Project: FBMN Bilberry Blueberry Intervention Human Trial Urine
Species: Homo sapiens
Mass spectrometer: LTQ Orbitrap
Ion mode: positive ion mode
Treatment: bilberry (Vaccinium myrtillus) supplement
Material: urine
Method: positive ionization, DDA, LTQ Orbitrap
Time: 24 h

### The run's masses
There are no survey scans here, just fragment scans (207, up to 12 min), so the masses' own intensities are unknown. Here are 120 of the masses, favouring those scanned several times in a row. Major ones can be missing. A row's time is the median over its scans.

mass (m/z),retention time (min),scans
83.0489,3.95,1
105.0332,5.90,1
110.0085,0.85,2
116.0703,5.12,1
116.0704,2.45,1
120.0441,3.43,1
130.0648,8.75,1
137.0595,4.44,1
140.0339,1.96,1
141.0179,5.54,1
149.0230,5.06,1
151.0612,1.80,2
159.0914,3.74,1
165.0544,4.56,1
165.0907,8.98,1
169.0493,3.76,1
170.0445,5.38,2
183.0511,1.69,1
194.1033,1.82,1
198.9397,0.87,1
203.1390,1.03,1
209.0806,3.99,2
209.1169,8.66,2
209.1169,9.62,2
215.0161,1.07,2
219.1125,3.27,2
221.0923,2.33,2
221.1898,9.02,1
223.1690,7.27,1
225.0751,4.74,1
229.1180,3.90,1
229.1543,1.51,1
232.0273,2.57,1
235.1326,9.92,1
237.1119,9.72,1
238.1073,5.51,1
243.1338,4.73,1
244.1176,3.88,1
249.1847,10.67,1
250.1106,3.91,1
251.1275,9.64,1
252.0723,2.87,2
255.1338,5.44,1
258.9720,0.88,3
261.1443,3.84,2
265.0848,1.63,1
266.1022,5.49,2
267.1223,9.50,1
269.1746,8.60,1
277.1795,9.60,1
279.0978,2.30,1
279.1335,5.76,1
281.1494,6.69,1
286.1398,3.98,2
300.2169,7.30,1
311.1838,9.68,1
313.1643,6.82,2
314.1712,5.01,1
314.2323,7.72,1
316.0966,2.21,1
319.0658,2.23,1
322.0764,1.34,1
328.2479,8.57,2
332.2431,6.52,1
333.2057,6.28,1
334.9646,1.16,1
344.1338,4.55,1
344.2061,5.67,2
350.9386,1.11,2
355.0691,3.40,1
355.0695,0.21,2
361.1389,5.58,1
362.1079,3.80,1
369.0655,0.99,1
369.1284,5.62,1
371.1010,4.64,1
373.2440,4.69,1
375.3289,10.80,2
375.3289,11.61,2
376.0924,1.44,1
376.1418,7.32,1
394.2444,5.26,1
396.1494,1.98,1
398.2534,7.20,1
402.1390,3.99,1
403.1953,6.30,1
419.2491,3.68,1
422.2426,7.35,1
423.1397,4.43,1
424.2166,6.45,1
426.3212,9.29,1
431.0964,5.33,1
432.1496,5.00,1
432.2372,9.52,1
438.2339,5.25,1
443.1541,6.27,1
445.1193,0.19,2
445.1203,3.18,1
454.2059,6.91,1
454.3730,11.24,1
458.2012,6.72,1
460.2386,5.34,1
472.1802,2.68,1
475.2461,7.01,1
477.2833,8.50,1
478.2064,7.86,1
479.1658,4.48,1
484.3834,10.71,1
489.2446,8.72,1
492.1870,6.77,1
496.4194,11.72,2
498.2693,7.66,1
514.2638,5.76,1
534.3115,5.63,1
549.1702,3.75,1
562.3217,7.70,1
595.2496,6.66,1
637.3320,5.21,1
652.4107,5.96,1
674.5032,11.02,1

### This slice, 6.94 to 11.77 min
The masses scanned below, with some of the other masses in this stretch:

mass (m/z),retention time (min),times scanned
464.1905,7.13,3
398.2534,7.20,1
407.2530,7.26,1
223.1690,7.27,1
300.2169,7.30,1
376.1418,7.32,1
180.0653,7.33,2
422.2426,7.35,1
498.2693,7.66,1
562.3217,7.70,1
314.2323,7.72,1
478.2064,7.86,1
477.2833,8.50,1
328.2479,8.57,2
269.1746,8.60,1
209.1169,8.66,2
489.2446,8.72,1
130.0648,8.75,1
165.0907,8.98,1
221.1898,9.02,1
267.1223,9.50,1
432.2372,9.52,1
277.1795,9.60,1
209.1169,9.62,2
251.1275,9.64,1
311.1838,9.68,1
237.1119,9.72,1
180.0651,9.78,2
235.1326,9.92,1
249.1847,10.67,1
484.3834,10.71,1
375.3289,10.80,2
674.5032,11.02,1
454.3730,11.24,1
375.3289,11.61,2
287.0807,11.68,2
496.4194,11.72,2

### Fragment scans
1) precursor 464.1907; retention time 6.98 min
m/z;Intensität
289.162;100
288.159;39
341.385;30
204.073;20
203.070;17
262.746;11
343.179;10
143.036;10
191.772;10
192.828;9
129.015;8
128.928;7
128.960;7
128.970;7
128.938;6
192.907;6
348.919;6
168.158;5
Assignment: Ion formula probably C23H30NO9+. This scan alone may not settle the call.

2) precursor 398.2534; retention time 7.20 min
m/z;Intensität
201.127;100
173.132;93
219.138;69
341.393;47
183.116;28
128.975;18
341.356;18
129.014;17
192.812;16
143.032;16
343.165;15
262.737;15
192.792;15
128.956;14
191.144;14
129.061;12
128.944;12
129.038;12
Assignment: C21H36NO6+; most likely C21H32O6 as [M+NH4]+. No structure assigned. Confidence 0.71.
Annotated peaks: 219.138 C14H19O2+ loss of C7H17NO4 | 201.127 C14H17O+ | 183.116 C14H15+ | 173.132 C13H17+

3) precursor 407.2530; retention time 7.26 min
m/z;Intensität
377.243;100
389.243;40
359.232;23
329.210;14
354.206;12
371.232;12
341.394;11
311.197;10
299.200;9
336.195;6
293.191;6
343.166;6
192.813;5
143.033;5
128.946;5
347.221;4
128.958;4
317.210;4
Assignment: C22H35N2O5+; most likely C22H34N2O5 as [M+H]+. No structure assigned. Confidence 0.77.
Annotated peaks: 389.243 C22H33N2O4+ loss of H2O | 377.243 C21H33N2O4+ loss of CH2O | 371.232 C22H31N2O3+ loss of 2 H2O | 359.232 C21H31N2O3+ loss of CH4O2 | 354.206 C22H28NO3+ loss of 2 H2O + NH3 | 347.221 C21H31O4+ loss of CH4N2O | 336.195 C22H26NO2+ | 329.210 C21H29O3+ loss of CH6N2O2 | 311.197 C16H27N2O4+ loss of C6H8O | 299.200 C20H27O2+ loss of C2H8N2O3

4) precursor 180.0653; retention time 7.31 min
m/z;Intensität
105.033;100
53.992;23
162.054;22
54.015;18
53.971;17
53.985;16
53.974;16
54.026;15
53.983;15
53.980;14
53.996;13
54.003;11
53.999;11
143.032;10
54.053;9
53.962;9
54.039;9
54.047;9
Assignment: [M+H]+ of C9H9NO3; a weak lead is Hippuric acid, O=C(O)CNC(=O)c1ccccc1 or something close to it. Some main peaks are unassigned, so the spectrum may be mixed.

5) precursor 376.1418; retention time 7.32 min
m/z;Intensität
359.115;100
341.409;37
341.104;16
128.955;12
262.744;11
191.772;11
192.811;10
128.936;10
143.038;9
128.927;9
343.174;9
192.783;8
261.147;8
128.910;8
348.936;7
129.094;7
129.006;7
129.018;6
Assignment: Ion formula probably C19H23ClN3O3+. Confidence 0.54.
Annotated peaks: 359.115 C19H20ClN2O3+ loss of NH3 | 341.104 C19H18ClN2O2+ loss of H2O + NH3 | 261.147 C16H21O3+ loss of C3H2ClN3

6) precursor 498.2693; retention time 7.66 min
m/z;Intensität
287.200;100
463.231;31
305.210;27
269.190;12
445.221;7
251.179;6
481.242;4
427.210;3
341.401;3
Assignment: C25H40NO9+; most likely C25H36O9 as [M+NH4]+. No structure assigned. Confidence 0.98. Likely class: Steroids and steroid derivatives.
Annotated peaks: 463.231 C25H35O8+ loss of H2O + NH3 | 445.221 C25H33O7+ loss of 2 H2O + NH3 | 305.210 C19H29O3+ loss of C6H11NO6 | 287.200 C19H27O2+ | 269.190 C19H25O+ | 251.179 C19H23+
Candidates for C25H36O9 [M+NH4]+, with the chance of each: 11-Oxo-androsterone glucuronide, CC12CC(=O)C3C(CCC4CC(OC5OC(C(=O)O)C(O)C(O)C5O)CCC43C)C1CCC2=O (0.31) | not listed (0.69)

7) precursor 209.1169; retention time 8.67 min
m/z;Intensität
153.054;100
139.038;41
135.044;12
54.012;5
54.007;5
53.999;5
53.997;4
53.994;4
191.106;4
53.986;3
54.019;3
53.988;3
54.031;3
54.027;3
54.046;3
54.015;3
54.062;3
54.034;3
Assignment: Composition C12H17O3+; not identified further. This scan alone may not settle the call. Confidence 0.96.
Annotated peaks: 153.054 C8H9O3+ loss of C4H8 | 139.038 C7H7O3+ loss of C5H10 | 135.044 C8H7O2+ loss of C4H10O

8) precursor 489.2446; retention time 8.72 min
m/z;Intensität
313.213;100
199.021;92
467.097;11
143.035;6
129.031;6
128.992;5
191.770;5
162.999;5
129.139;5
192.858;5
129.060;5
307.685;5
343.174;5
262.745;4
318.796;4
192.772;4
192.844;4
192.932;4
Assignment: C25H38NaO8+; most likely C25H38O8 as [M+Na]+. No structure assigned. Confidence 0.82.
Annotated peaks: 343.174 C17H27O7+ loss of C8H11NaO | 313.213 C19H30NaO2+ loss of C6H8O6 | 199.021 C6H8NaO6+ | 162.999 C6H4NaO4+ | 129.031 C7H6NaO+
Candidates for C25H38O8 [M+Na]+, with the chance of each: Androsterone glucuronide, CC12CCC3C(CCC4CC(OC5OC(C(=O)O)C(O)C(O)C5O)CCC43C)C1CCC2=O (0.24) | not listed (0.76)

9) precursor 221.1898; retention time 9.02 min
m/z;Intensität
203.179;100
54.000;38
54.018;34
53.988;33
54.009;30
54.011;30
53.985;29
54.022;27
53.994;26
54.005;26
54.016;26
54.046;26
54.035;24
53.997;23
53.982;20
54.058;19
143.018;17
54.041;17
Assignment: Composition C15H25O+; not identified further. Some main peaks are unassigned, so the spectrum may be mixed.

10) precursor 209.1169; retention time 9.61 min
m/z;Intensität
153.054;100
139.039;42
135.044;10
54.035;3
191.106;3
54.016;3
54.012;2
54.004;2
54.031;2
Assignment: C12H17O3+; most likely C12H16O3 as [M+H]+. No structure assigned. Confidence 0.73.
Annotated peaks: 153.054 C8H9O3+ loss of C4H8 | 139.039 C7H7O3+ loss of C5H10 | 135.044 C8H7O2+ loss of C4H10O

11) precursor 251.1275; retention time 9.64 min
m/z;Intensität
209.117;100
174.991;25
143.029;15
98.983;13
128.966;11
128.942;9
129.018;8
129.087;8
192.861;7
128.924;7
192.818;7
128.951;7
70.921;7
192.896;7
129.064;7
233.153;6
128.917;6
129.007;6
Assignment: Composition C14H19O4+; not identified further. Confidence 0.90.
Annotated peaks: 209.117 C12H17O3+ loss of C2H2O | 129.018 C5H5O4+ loss of C9H14

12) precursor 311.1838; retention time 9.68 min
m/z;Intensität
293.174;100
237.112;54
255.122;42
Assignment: C17H27O5+; most likely C17H26O5 as [M+H]+. No structure assigned. Confidence 0.98.
Annotated peaks: 293.174 C17H25O4+ loss of H2O | 255.122 C13H19O5+ loss of C4H8 | 237.112 C13H17O4+ loss of C4H10O

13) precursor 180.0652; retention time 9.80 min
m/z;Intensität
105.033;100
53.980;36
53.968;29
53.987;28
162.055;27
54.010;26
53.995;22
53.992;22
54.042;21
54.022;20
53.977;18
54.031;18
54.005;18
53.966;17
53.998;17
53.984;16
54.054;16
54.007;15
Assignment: [M+H]+ of C9H9NO3; a weak lead is Hippuric acid, O=C(O)CNC(=O)c1ccccc1 or something close to it. Some main peaks are unassigned, so the spectrum may be mixed.

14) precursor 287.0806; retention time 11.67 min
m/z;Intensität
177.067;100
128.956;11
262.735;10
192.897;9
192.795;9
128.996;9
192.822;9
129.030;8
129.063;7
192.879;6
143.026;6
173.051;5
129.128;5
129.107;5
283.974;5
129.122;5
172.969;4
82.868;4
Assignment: C9H21O6P2+; most likely C9H20O6P2 as [M+H]+. No structure assigned. Confidence 0.74.
Annotated peaks: 177.067 C7H14O3P+ loss of C2H7O3P | 129.128 C8H17O+ loss of CH4O5P2
Candidates for C9H20O6P2 [M+H]+, with the chance of each: CCC1(COP(C)(=O)OC)COP(C)(=O)OC1 (0.46) | not listed (0.54)

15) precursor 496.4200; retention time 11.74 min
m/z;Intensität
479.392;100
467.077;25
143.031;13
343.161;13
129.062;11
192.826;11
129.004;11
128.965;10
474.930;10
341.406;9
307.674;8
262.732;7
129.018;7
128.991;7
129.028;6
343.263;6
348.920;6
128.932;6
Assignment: Precursor loses NH3 to 479.392. No formula scored well. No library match.

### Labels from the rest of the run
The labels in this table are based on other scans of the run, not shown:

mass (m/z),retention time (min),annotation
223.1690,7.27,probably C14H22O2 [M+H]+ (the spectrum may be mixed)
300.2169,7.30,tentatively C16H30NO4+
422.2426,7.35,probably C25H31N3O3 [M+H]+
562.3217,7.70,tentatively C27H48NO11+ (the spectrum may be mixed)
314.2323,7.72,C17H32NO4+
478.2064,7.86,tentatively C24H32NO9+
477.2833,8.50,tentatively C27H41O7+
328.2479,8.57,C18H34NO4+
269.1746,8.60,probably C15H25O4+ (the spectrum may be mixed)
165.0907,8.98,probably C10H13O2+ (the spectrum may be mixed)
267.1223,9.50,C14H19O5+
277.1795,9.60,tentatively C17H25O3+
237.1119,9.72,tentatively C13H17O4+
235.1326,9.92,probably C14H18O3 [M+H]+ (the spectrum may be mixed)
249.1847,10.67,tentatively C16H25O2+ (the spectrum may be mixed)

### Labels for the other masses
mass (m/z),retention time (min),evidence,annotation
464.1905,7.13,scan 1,tentatively C23H30NO9+
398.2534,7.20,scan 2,probably C21H32O6 [M+NH4]+
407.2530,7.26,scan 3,probably C22H34N2O5 [M+H]+
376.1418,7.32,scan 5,tentatively C19H23ClN3O3+
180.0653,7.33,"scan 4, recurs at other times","tentatively Hippuric acid or an isomer, C9H9NO3 [M+H]+ (the spectrum may be mixed) (perhaps background, or a peak's tail)"
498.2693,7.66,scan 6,probably C25H36O9 [M+NH4]+
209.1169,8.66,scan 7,probably C12H17O3+
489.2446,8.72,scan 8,probably C25H38O8 [M+Na]+
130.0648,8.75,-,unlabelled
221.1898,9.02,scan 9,probably C15H25O+ (the spectrum may be mixed)
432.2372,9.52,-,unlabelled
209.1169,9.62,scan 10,probably C12H16O3 [M+H]+
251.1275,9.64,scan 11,C14H19O4+
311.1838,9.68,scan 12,probably C17H26O5 [M+H]+
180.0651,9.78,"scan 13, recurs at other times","tentatively Hippuric acid or an isomer, C9H9NO3 [M+H]+ (the spectrum may be mixed) (perhaps background, or a peak's tail)"
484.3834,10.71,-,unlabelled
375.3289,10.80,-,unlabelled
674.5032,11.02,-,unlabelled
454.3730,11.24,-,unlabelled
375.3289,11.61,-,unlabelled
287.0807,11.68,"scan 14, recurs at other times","probably C9H20O6P2 [M+H]+ (perhaps background, or a peak's tail)"
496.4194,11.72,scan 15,unlabelled